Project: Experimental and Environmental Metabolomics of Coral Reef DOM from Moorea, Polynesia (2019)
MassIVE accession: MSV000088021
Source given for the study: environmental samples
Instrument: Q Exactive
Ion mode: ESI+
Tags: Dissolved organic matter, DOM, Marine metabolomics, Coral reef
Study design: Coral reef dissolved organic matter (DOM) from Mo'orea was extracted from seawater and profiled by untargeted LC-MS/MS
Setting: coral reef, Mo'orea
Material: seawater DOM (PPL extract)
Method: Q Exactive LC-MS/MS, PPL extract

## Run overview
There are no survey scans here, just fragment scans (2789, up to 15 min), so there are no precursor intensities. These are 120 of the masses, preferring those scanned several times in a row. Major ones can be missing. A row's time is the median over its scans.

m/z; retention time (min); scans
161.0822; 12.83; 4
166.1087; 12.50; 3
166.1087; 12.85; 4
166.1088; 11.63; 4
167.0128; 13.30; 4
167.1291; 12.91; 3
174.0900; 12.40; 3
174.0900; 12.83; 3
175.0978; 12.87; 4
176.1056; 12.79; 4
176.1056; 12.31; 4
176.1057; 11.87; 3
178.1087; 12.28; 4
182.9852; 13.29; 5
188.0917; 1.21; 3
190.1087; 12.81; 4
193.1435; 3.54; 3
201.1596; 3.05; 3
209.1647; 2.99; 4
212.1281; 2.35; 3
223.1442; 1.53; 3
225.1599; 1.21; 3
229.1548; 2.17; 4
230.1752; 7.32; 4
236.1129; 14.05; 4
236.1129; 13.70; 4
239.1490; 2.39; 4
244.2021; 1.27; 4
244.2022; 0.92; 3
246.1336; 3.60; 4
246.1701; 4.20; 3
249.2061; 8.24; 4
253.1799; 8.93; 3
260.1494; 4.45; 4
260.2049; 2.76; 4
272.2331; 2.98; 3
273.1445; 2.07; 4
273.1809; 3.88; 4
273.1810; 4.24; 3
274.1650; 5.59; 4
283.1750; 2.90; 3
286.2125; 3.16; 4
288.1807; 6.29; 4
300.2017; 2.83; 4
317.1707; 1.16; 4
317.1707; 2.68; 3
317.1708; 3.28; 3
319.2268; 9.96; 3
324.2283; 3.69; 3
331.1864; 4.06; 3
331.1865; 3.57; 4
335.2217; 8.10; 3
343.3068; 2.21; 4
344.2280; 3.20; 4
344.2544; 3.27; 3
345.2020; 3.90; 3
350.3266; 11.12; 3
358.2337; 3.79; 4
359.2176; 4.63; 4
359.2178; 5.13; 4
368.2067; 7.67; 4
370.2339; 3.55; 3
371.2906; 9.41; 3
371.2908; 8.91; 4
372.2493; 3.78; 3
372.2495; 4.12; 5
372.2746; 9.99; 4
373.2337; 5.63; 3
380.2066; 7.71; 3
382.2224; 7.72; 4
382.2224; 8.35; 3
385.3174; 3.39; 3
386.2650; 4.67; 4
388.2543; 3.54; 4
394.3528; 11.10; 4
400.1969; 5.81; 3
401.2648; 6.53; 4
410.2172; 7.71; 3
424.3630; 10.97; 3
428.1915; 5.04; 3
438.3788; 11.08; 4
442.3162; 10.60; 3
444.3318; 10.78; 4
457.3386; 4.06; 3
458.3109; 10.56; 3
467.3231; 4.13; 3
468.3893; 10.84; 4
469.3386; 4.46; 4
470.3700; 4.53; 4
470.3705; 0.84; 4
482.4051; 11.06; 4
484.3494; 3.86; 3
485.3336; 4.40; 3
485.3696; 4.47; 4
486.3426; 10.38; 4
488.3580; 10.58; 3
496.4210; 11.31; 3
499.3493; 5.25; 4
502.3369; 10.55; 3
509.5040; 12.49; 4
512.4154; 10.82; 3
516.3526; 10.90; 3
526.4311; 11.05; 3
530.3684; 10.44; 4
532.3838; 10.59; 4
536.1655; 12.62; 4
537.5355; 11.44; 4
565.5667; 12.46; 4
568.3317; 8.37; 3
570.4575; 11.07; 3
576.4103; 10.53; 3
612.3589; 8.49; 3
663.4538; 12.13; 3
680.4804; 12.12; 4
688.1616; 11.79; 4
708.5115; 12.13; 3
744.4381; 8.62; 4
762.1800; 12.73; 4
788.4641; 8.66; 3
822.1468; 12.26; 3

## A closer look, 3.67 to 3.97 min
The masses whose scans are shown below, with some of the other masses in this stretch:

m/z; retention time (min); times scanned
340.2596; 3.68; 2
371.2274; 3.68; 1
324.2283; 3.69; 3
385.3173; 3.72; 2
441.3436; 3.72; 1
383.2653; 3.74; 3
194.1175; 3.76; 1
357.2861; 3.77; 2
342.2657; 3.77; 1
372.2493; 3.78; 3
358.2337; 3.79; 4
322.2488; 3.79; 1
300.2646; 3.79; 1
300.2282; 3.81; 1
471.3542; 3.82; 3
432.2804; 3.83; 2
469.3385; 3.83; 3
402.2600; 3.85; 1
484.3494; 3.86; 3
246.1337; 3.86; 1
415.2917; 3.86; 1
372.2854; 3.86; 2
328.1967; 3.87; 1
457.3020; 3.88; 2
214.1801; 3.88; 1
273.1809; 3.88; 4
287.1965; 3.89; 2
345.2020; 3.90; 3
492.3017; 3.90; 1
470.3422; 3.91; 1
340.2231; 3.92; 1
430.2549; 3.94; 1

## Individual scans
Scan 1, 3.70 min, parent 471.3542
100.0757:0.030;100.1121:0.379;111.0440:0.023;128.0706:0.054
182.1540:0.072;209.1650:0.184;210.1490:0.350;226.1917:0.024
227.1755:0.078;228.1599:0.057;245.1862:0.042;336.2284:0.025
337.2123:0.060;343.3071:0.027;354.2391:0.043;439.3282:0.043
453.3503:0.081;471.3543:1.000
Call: Tentatively NCCCCCCNC(=O)CCCCC(=O)NCCCCCCNC(=O)CCCCC(=O)O or a related isomer (C24H46N4O5, [M+H]+).
Ranked candidates for C24H46N4O5 [M+H]+: NCCCCCCNC(=O)CCCCC(=O)NCCCCCCNC(=O)CCCCC(=O)O: 0.39; other: 0.61
Annotated peaks: 100.0757 = C5H10NO+; 100.1121 = C6H14N+; 111.0440 = C6H7O2+; 128.0706 = C6H10NO2+; 182.1540 = C11H20NO+; 209.1650 = C12H21N2O+; 210.1490 = C12H20NO2+; 226.1917 = C12H24N3O+; 227.1755 = C12H23N2O2+; 228.1599 = C12H22NO3+; 245.1862 = C12H25N2O3+; 343.3071 = C18H39N4O2+ (loss of C6H8O3); 354.2391 = C18H32N3O4+ (loss of C6H15NO); 439.3282 = C23H43N4O4+ (loss of CH4O); 471.3543 = C24H47N4O5+ precursor

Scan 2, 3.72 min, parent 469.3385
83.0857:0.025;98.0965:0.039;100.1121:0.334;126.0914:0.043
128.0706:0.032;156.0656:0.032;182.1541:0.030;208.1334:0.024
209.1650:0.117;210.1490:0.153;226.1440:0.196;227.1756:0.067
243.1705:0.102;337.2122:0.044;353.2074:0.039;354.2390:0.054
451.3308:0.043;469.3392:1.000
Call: C24H45N4O5+; most likely C24H44N4O5 as [M+H]+. No structure assigned. Class: Lactams.
Annotated peaks: 83.0857 = C6H11+; 98.0965 = C6H12N+; 100.1121 = C6H14N+; 126.0914 = C7H12NO+; 128.0706 = C6H10NO2+; 156.0656 = C7H10NO3+; 182.1541 = C11H20NO+; 208.1334 = C12H18NO2+; 209.1650 = C12H21N2O+; 210.1490 = C12H20NO2+; 226.1440 = C12H20NO3+; 227.1756 = C12H23N2O2+; 243.1705 = C12H23N2O3+; 337.2122 = C18H29N2O4+ (loss of C6H16N2O); 353.2074 = C18H29N2O5+ (loss of C6H16N2); 354.2390 = C18H32N3O4+ (loss of C6H13NO); 469.3392 = C24H45N4O5+ precursor

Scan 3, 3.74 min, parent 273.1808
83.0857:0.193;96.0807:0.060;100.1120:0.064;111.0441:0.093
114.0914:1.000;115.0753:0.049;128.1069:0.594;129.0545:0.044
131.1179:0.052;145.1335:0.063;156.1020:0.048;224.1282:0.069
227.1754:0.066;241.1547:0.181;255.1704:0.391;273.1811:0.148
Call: C13H25N2O4+; most likely C13H24N2O4 as [M+H]+. No structure assigned. Class: Fatty Acyls.
Annotated peaks: 83.0857 = C6H11+ (loss of C7H14N2O4); 96.0807 = C6H10N+ (loss of C7H15NO4); 100.1120 = C6H14N+ (loss of C7H11NO4); 111.0441 = C6H7O2+ (loss of C7H18N2O2); 114.0914 = C6H12NO+ (loss of C7H13NO3); 115.0753 = C6H11O2+ (loss of C7H14N2O2); 128.1069 = C7H14NO+ (loss of C6H11NO3); 129.0545 = C6H9O3+ (loss of C7H16N2O); 131.1179 = C6H15N2O+ (loss of C7H10O3); 145.1335 = C7H17N2O+ (loss of C6H8O3); 156.1020 = C8H14NO2+ (loss of C5H11NO2); 224.1282 = C12H18NO3+; 227.1754 = C12H23N2O2+ (loss of CH2O2); 241.1547 = C12H21N2O3+ (loss of CH4O); 255.1704 = C13H23N2O3+ (loss of H2O); 273.1811 = C13H25N2O4+ precursor

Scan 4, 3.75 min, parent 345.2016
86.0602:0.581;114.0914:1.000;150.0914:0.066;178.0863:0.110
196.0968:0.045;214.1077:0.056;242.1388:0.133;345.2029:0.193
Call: C16H29N2O6+; most likely C16H28N2O6 as [M+H]+. No structure assigned. Class: Carboxylic acids and derivatives.
Ranked candidates for C16H28N2O6 [M+H]+: O=C(O)CCCNC(=O)CCCCCCC(=O)NCCCC(=O)O: 0.15; O=C(O)CCCCCNC(=O)CCCCC(=O)NCCCC(=O)O (in silico): 0.14; other: 0.71
Annotated peaks: 86.0602 = C4H8NO+; 114.0914 = C6H12NO+; 150.0914 = C9H12NO+ (loss of C7H17NO5); 178.0863 = C10H12NO2+; 196.0968 = C10H14NO3+ (loss of C6H15NO3); 214.1077 = C10H16NO4+ (loss of C6H13NO2); 242.1388 = C12H20NO4+ (loss of C4H9NO2); 345.2029 = C16H29N2O6+ precursor

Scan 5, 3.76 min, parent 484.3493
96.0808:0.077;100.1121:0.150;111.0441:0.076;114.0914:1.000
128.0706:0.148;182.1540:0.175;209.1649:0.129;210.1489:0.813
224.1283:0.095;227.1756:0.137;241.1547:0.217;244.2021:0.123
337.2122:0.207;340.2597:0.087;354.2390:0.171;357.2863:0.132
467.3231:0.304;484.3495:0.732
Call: C24H46N5O5+; most likely C24H45N5O5 as [M+H]+. No structure assigned.
Annotated peaks: 96.0808 = C6H10N+; 100.1121 = C6H14N+; 111.0441 = C6H7O2+; 114.0914 = C6H12NO+; 128.0706 = C6H10NO2+; 182.1540 = C11H20NO+; 209.1649 = C12H21N2O+; 210.1489 = C12H20NO2+; 224.1283 = C12H18NO3+; 227.1756 = C12H23N2O2+; 241.1547 = C12H21N2O3+; 244.2021 = C12H26N3O2+; 337.2122 = C18H29N2O4+ (loss of C6H17N3O); 340.2597 = C18H34N3O3+ (loss of C6H12N2O2); 354.2390 = C18H32N3O4+ (loss of C6H14N2O); 357.2863 = C18H37N4O3+ (loss of C6H9NO2); 467.3231 = C24H43N4O5+ (loss of NH3); 484.3495 = C24H46N5O5+ precursor

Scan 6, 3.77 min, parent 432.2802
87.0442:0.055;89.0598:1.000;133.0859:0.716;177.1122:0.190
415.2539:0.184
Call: Likely Nonaethylene glycol, OCCOCCOCCOCCOCCOCCOCCOCCOCCO (C18H38O10, [M+NH4]+). Class: Organooxygen compounds.
Ranked candidates for C18H38O10 [M+NH4]+: Nonaethylene glycol, OCCOCCOCCOCCOCCOCCOCCOCCOCCO: 0.88; other: 0.12
Annotated peaks: 87.0442 = C4H7O2+; 89.0598 = C4H9O2+; 133.0859 = C6H13O3+; 177.1122 = C8H17O4+; 415.2539 = C18H39O10+ (loss of NH3)

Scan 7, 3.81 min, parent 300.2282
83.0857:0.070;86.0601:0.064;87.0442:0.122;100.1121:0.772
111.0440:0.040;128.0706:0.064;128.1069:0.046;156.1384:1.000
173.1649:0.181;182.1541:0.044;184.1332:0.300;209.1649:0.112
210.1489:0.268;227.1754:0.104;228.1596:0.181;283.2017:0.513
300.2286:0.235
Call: C15H30N3O3+; most likely C15H29N3O3 as [M+H]+. No structure assigned.
Annotated peaks: 83.0857 = C6H11+; 86.0601 = C4H8NO+; 87.0442 = C4H7O2+; 100.1121 = C6H14N+; 111.0440 = C6H7O2+ (loss of C9H23N3O); 128.0706 = C6H10NO2+ (loss of C9H20N2O); 128.1069 = C7H14NO+ (loss of C8H16N2O2); 156.1384 = C9H18NO+ (loss of C6H12N2O2); 173.1649 = C9H21N2O+ (loss of C6H9NO2); 182.1541 = C11H20NO+ (loss of C4H10N2O2); 184.1332 = C10H18NO2+ (loss of C5H12N2O); 209.1649 = C12H21N2O+ (loss of C3H9NO2); 210.1489 = C12H20NO2+ (loss of C3H10N2O); 227.1754 = C12H23N2O2+ (loss of C3H7NO); 228.1596 = C12H22NO3+ (loss of C3H8N2); 283.2017 = C15H27N2O3+ (loss of NH3); 300.2286 = C15H30N3O3+ precursor

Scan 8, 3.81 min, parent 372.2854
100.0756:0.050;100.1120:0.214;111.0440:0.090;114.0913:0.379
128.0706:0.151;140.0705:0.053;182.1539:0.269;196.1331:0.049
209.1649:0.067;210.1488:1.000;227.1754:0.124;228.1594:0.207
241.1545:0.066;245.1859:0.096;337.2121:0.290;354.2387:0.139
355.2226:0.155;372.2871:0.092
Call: Tentative composition C19H38N3O4+.
Annotated peaks: 100.0756 = C5H10NO+; 100.1120 = C6H14N+; 111.0440 = C6H7O2+; 114.0913 = C6H12NO+; 128.0706 = C6H10NO2+; 140.0705 = C7H10NO2+; 182.1539 = C11H20NO+ (loss of C8H18N2O3); 196.1331 = C11H18NO2+ (loss of C8H20N2O2); 209.1649 = C12H21N2O+ (loss of C7H17NO3); 210.1488 = C12H20NO2+ (loss of C7H18N2O2); 227.1754 = C12H23N2O2+ (loss of C7H15NO2); 228.1594 = C12H22NO3+ (loss of C7H16N2O); 241.1545 = C12H21N2O3+ (loss of C7H17NO); 245.1859 = C12H25N2O3+ (loss of C7H13NO); 372.2871 = C19H38N3O4+ precursor

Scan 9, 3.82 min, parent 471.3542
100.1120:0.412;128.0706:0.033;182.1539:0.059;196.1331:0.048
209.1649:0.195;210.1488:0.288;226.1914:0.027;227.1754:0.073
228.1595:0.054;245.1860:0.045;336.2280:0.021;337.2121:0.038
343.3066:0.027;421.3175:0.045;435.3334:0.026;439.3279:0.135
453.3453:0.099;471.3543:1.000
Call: The ion is C24H47N4O5+.
Annotated peaks: 100.1120 = C6H14N+; 128.0706 = C6H10NO2+; 182.1539 = C11H20NO+; 196.1331 = C11H18NO2+; 209.1649 = C12H21N2O+; 210.1488 = C12H20NO2+; 226.1914 = C12H24N3O+; 227.1754 = C12H23N2O2+; 228.1595 = C12H22NO3+; 245.1860 = C12H25N2O3+; 343.3066 = C18H39N4O2+ (loss of C6H8O3); 421.3175 = C23H41N4O3+; 435.3334 = C24H43N4O3+ (loss of 2 H2O); 439.3279 = C23H43N4O4+ (loss of CH4O); 471.3543 = C24H47N4O5+ precursor

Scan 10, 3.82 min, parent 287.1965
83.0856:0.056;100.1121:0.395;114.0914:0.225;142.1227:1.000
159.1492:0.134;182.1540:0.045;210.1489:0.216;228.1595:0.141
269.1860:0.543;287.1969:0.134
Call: C14H27N2O4+; most likely C14H26N2O4 as [M+H]+. No structure assigned. Class: Fatty Acyls.
Ranked candidates for C14H26N2O4 [M+H]+: CC(=O)NCCCCCCNC(=O)CCCCC(=O)O (in silico): 0.23; other: 0.77
Annotated peaks: 83.0856 = C6H11+; 100.1121 = C6H14N+ (loss of C8H13NO4); 114.0914 = C6H12NO+ (loss of C8H15NO3); 142.1227 = C8H16NO+ (loss of C6H11NO3); 159.1492 = C8H19N2O+ (loss of C6H8O3); 182.1540 = C11H20NO+ (loss of C3H7NO3); 210.1489 = C12H20NO2+ (loss of C2H7NO2); 228.1595 = C12H22NO3+ (loss of C2H5NO); 269.1860 = C14H25N2O3+ (loss of H2O); 287.1969 = C14H27N2O4+ precursor

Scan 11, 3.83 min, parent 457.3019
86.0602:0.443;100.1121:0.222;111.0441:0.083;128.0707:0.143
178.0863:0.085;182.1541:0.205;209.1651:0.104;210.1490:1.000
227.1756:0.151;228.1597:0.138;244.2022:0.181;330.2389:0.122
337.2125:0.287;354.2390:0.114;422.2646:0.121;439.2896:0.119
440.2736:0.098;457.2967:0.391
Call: C22H41N4O6+; most likely C22H40N4O6 as [M+H]+. No structure assigned.
Ranked candidates for C22H40N4O6 [M+H]+: NC(=O)CCCCC(=O)NCCCCCCNC(=O)CCCCC(=O)NCCCC(=O)O (in silico): 0.16; other: 0.84
Annotated peaks: 86.0602 = C4H8NO+; 100.1121 = C6H14N+; 111.0441 = C6H7O2+; 128.0707 = C6H10NO2+; 178.0863 = C10H12NO2+; 182.1541 = C11H20NO+; 209.1651 = C12H21N2O+; 210.1490 = C12H20NO2+; 227.1756 = C12H23N2O2+; 228.1597 = C12H22NO3+; 244.2022 = C12H26N3O2+; 330.2389 = C16H32N3O4+ (loss of C6H9NO2); 337.2125 = C18H29N2O4+ (loss of C4H12N2O2); 354.2390 = C18H32N3O4+ (loss of C4H9NO2); 422.2646 = C22H36N3O5+ (loss of H2O + NH3)

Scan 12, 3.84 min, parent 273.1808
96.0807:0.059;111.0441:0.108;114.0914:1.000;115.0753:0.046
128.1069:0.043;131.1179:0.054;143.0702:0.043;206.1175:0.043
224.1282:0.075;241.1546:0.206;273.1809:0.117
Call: C13H25N2O4+; most likely C13H24N2O4 as [M+H]+. No structure assigned. Class: Fatty Acyls.
Ranked candidates for C13H24N2O4 [M+H]+: NC(=O)CCCCCNC(=O)CCCCCC(=O)O (in silico): 0.07; COC(=O)CCCCC(=O)NCCCCCC(N)=O (in silico): 0.05; other: 0.88
Annotated peaks: 96.0807 = C6H10N+ (loss of C7H15NO4); 111.0441 = C6H7O2+ (loss of C7H18N2O2); 114.0914 = C6H12NO+ (loss of C7H13NO3); 115.0753 = C6H11O2+ (loss of C7H14N2O2); 128.1069 = C7H14NO+ (loss of C6H11NO3); 131.1179 = C6H15N2O+ (loss of C7H10O3); 143.0702 = C7H11O3+ (loss of C6H14N2O); 206.1175 = C12H16NO2+; 224.1282 = C12H18NO3+; 241.1546 = C12H21N2O3+ (loss of CH4O); 273.1809 = C13H25N2O4+ precursor

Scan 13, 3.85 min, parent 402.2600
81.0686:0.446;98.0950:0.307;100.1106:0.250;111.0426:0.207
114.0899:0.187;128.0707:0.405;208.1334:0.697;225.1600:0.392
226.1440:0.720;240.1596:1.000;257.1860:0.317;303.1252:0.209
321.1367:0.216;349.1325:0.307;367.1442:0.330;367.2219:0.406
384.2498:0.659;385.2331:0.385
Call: C19H36N3O6+; most likely C19H35N3O6 as [M+H]+. No structure assigned.
Annotated peaks: 111.0426 = C4H5N3O+•; 128.0707 = C6H10NO2+; 208.1334 = C12H18NO2+ (loss of C7H18N2O4); 225.1600 = C12H21N2O2+ (loss of C7H15NO4); 226.1440 = C12H20NO3+ (loss of C7H16N2O3); 240.1596 = C13H22NO3+ (loss of C6H14N2O3); 257.1860 = C13H25N2O3+ (loss of C6H11NO3); 367.2219 = C19H31N2O5+ (loss of H2O + NH3); 384.2498 = C19H34N3O5+ (loss of H2O); 385.2331 = C19H33N2O6+ (loss of NH3)

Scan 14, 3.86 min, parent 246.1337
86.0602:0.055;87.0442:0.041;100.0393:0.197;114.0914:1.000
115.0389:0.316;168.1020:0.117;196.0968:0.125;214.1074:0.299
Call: C11H20NO5+; most likely C11H19NO5 as [M+H]+. No structure assigned. Class: Fatty Acyls.
Ranked candidates for C11H19NO5 [M+H]+: 6-[(4-methoxy-4-oxobutanoyl)amino]hexanoic acid, COC(=O)CCC(=O)NCCCCCC(=O)O: 0.17; 6-(4-carboxybutanoylamino)hexanoic acid, O=C(O)CCCCCNC(=O)CCCC(=O)O (in silico): 0.03; other: 0.80
Annotated peaks: 86.0602 = C4H8NO+ (loss of C7H12O4); 87.0442 = C4H7O2+ (loss of C7H13NO3); 100.0393 = C4H6NO2+ (loss of C7H14O3); 114.0914 = C6H12NO+ (loss of C5H8O4); 115.0389 = C5H7O3+ (loss of C6H13NO2); 168.1020 = C9H14NO2+ (loss of C2H6O3); 196.0968 = C10H14NO3+; 214.1074 = C10H16NO4+ (loss of CH4O)

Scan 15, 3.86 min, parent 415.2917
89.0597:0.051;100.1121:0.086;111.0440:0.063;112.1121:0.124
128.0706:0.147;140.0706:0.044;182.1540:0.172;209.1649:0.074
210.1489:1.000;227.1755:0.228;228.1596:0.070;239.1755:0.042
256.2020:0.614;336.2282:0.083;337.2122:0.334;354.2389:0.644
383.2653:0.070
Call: The ion is C20H39N4O5+.
Annotated peaks: 100.1121 = C6H14N+; 111.0440 = C6H7O2+; 112.1121 = C7H14N+; 128.0706 = C6H10NO2+; 140.0706 = C7H10NO2+; 182.1540 = C11H20NO+; 209.1649 = C12H21N2O+; 210.1489 = C12H20NO2+; 227.1755 = C12H23N2O2+ (loss of C8H16N2O3); 228.1596 = C12H22NO3+ (loss of C8H17N3O2); 239.1755 = C13H23N2O2+ (loss of C7H16N2O3); 256.2020 = C13H26N3O2+ (loss of C7H13NO3); 336.2282 = C18H30N3O3+; 337.2122 = C18H29N2O4+; 354.2389 = C18H32N3O4+ (loss of C2H7NO); 383.2653 = C19H35N4O4+ (loss of CH4O)

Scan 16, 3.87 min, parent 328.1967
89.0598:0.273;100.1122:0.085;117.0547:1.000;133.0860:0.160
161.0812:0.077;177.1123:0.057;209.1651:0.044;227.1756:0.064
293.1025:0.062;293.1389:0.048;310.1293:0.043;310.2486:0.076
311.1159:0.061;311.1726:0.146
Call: Tentatively COC(=O)COCCOCCOCCOCCOCCO or a related isomer (C13H26O8, [M+NH4]+).
Ranked candidates for C13H26O8 [M+NH4]+: COC(=O)COCCOCCOCCOCCOCCO: 0.24; other: 0.76
Annotated peaks: 89.0598 = C4H9O2+; 117.0547 = C5H9O3+; 133.0860 = C6H13O3+ (loss of C7H17NO5); 161.0812 = C7H13O4+; 177.1123 = C8H17O4+ (loss of C5H13NO4)

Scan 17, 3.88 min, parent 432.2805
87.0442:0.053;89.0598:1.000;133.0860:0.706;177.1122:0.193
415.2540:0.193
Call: Likely Nonaethylene glycol, OCCOCCOCCOCCOCCOCCOCCOCCOCCO (C18H38O10, [M+NH4]+).
Ranked candidates for C18H38O10 [M+NH4]+: Nonaethylene glycol, OCCOCCOCCOCCOCCOCCOCCOCCOCCO: 0.88; other: 0.12
Annotated peaks: 87.0442 = C4H7O2+; 89.0598 = C4H9O2+; 133.0860 = C6H13O3+; 177.1122 = C8H17O4+; 415.2540 = C18H39O10+ (loss of NH3)

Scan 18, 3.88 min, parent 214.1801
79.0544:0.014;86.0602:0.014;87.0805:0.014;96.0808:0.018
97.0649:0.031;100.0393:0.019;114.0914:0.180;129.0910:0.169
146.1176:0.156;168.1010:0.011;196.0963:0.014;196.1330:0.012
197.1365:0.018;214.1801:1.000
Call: C12H24NO2+; most likely C12H23NO2 as [M+H]+. No structure assigned.
Ranked candidates for C12H23NO2 [M+H]+: COC(=O)CCCCCNC1CCCC1 (in silico): 0.19; other: 0.81
Annotated peaks: 79.0544 = C6H7+; 86.0602 = C4H8NO+ (loss of C8H16O); 87.0805 = C5H11O+ (loss of C7H13NO); 96.0808 = C6H10N+ (loss of C6H14O2); 97.0649 = C6H9O+ (loss of C6H15NO); 100.0393 = C4H6NO2+ (loss of C8H18); 114.0914 = C6H12NO+ (loss of C6H12O); 129.0910 = C7H13O2+ (loss of C5H11N); 146.1176 = C7H16NO2+ (loss of C5H8); 214.1801 = C12H24NO2+ precursor

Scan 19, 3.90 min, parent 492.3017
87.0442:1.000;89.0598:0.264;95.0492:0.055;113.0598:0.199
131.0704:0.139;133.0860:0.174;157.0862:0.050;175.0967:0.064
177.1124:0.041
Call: Tentatively OCCOCCOCCOCCOCCOOCCOCCOCCOCCOCCO or a related isomer (C20H42O12, [M+NH4]+).
Ranked candidates for C20H42O12 [M+NH4]+: OCCOCCOCCOCCOCCOOCCOCCOCCOCCOCCO: 0.20; other: 0.80
Annotated peaks: 87.0442 = C4H7O2+; 89.0598 = C4H9O2+; 95.0492 = C6H7O+; 113.0598 = C6H9O2+; 131.0704 = C6H11O3+; 133.0860 = C6H13O3+; 157.0862 = C8H13O3+; 175.0967 = C8H15O4+; 177.1124 = C8H17O4+

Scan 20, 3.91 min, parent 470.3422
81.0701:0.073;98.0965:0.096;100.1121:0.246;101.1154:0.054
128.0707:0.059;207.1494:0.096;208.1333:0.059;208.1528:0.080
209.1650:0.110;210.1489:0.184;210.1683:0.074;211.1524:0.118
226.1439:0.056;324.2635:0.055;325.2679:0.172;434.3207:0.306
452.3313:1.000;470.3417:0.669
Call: Tentative composition C24H45N4O5+. The selected precursor is its M+1 isotope peak.

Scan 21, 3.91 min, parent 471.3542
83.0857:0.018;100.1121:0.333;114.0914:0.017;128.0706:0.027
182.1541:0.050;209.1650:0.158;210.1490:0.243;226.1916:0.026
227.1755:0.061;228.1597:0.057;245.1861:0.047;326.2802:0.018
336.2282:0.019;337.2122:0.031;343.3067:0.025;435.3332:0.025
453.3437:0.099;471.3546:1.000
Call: Tentatively NCCCCCCNC(=O)CCCCC(=O)NCCCCCCNC(=O)CCCCC(=O)O or a related isomer (C24H46N4O5, [M+H]+).
Ranked candidates for C24H46N4O5 [M+H]+: NCCCCCCNC(=O)CCCCC(=O)NCCCCCCNC(=O)CCCCC(=O)O: 0.40; other: 0.60
Annotated peaks: 83.0857 = C6H11+; 100.1121 = C6H14N+; 114.0914 = C6H12NO+; 128.0706 = C6H10NO2+; 182.1541 = C11H20NO+; 209.1650 = C12H21N2O+; 210.1490 = C12H20NO2+; 226.1916 = C12H24N3O+; 227.1755 = C12H23N2O2+; 228.1597 = C12H22NO3+; 245.1861 = C12H25N2O3+; 326.2802 = C18H36N3O2+ (loss of C6H11NO3); 343.3067 = C18H39N4O2+ (loss of C6H8O3); 435.3332 = C24H43N4O3+ (loss of 2 H2O); 453.3437 = C24H45N4O4+ (loss of H2O); 471.3546 = C24H47N4O5+ precursor

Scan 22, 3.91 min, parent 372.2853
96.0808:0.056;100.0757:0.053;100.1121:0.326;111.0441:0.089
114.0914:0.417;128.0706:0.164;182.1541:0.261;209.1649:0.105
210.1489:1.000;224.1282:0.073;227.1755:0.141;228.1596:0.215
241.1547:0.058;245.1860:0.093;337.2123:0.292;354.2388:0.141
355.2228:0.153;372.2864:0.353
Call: Tentative composition C19H38N3O4+.
Annotated peaks: 96.0808 = C6H10N+; 100.0757 = C5H10NO+; 100.1121 = C6H14N+; 111.0441 = C6H7O2+; 114.0914 = C6H12NO+; 128.0706 = C6H10NO2+; 182.1541 = C11H20NO+ (loss of C8H18N2O3); 209.1649 = C12H21N2O+ (loss of C7H17NO3); 210.1489 = C12H20NO2+ (loss of C7H18N2O2); 227.1755 = C12H23N2O2+ (loss of C7H15NO2); 228.1596 = C12H22NO3+ (loss of C7H16N2O); 241.1547 = C12H21N2O3+ (loss of C7H17NO); 245.1860 = C12H25N2O3+ (loss of C7H13NO); 372.2864 = C19H38N3O4+ precursor

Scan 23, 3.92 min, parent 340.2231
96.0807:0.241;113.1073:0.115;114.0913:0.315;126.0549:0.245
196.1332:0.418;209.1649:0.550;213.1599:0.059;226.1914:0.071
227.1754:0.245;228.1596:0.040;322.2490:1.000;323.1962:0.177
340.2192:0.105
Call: Tentative composition C17H30N3O4+. This ion alone may not settle the call.
Annotated peaks: 96.0807 = C6H10N+; 113.1073 = C6H13N2+; 114.0913 = C6H12NO+; 126.0549 = C6H8NO2+; 196.1332 = C11H18NO2+ (loss of C6H12N2O2); 209.1649 = C12H21N2O+ (loss of C5H9NO3); 213.1599 = C11H21N2O2+ (loss of C6H9NO2); 226.1914 = C12H24N3O+ (loss of C5H6O3); 227.1754 = C12H23N2O2+ (loss of C5H7NO2); 228.1596 = C12H22NO3+ (loss of C5H8N2O); 323.1962 = C17H27N2O4+ (loss of NH3)

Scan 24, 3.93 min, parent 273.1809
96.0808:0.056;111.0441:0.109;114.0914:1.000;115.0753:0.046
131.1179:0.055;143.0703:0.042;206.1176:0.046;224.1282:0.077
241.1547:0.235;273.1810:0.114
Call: C13H25N2O4+; most likely C13H24N2O4 as [M+H]+. No structure assigned.
Ranked candidates for C13H24N2O4 [M+H]+: NC(=O)CCCCCNC(=O)CCCCCC(=O)O (in silico): 0.07; COC(=O)CCCCC(=O)NCCCCCC(N)=O (in silico): 0.05; other: 0.88
Annotated peaks: 96.0808 = C6H10N+ (loss of C7H15NO4); 111.0441 = C6H7O2+ (loss of C7H18N2O2); 114.0914 = C6H12NO+ (loss of C7H13NO3); 115.0753 = C6H11O2+ (loss of C7H14N2O2); 131.1179 = C6H15N2O+ (loss of C7H10O3); 143.0703 = C7H11O3+ (loss of C6H14N2O); 206.1176 = C12H16NO2+; 224.1282 = C12H18NO3+; 241.1547 = C12H21N2O3+ (loss of CH4O); 273.1810 = C13H25N2O4+ precursor

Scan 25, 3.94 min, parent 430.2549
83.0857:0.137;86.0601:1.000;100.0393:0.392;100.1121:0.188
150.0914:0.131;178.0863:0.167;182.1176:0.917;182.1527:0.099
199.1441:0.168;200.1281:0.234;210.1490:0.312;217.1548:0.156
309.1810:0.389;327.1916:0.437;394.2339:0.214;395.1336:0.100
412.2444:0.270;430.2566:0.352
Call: C20H36N3O7+; most likely C20H35N3O7 as [M+H]+. No structure assigned. Class: Carboxylic acids and derivatives.
Ranked candidates for C20H35N3O7 [M+H]+: O=C(O)CCCNC(=O)CCCCC(=O)NCCCCCCNC(=O)CCC(=O)O (in silico): 0.17; other: 0.83
Annotated peaks: 83.0857 = C6H11+; 86.0601 = C4H8NO+; 100.0393 = C4H6NO2+; 100.1121 = C6H14N+; 150.0914 = C9H12NO+; 178.0863 = C10H12NO2+; 182.1176 = C10H16NO2+; 199.1441 = C10H19N2O2+; 200.1281 = C10H18NO3+; 210.1490 = C12H20NO2+; 217.1548 = C10H21N2O3+; 309.1810 = C16H25N2O4+ (loss of C4H11NO3); 327.1916 = C16H27N2O5+ (loss of C4H9NO2); 394.2339 = C20H32N3O5+ (loss of 2 H2O); 412.2444 = C20H34N3O6+ (loss of H2O); 430.2566 = C20H36N3O7+ precursor

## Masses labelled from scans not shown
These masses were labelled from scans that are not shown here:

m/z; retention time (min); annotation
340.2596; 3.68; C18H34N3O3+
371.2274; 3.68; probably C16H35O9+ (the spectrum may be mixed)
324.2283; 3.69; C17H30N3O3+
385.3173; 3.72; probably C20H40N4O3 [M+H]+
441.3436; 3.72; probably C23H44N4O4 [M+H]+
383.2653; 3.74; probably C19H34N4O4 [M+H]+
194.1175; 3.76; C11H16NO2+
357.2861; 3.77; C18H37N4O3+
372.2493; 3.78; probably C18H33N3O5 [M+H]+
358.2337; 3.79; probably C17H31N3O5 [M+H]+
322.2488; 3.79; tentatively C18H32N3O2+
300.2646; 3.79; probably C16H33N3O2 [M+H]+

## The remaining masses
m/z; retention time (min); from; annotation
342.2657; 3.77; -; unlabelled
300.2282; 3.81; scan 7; probably C15H29N3O3 [M+H]+
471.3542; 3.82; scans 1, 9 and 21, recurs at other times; tentatively NCCCCCCNC(=O)CCCCC(=O)NCCCCCCNC(=O)CCCCC(=O)O or an isomer, C24H46N4O5 [M+H]+, usually a lab contaminant (perhaps background, or a peak's tail)
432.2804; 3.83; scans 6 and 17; likely Nonaethylene glycol, C18H38O10 [M+NH4]+, usually a lab contaminant
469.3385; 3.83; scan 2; probably C24H44N4O5 [M+H]+
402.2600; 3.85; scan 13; probably C19H35N3O6 [M+H]+
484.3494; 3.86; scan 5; probably C24H45N5O5 [M+H]+
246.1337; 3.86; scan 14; probably C11H19NO5 [M+H]+
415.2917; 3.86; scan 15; C20H39N4O5+
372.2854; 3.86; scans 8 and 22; tentatively C19H38N3O4+
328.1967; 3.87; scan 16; tentatively COC(=O)COCCOCCOCCOCCOCCO or an isomer, C13H26O8 [M+NH4]+, usually a lab contaminant
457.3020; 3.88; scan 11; probably C22H40N4O6 [M+H]+
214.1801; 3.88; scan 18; probably C12H23NO2 [M+H]+
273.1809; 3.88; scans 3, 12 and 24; probably C13H24N2O4 [M+H]+
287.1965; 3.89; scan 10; probably C14H26N2O4 [M+H]+
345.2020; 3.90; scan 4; probably C16H28N2O6 [M+H]+
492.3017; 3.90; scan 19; tentatively OCCOCCOCCOCCOCCOOCCOCCOCCOCCOCCO or an isomer, C20H42O12 [M+NH4]+, usually a lab contaminant
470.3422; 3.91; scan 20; perhaps an isotope peak of C24H45N4O5+
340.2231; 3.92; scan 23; tentatively C17H30N3O4+
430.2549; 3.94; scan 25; probably C20H35N3O7 [M+H]+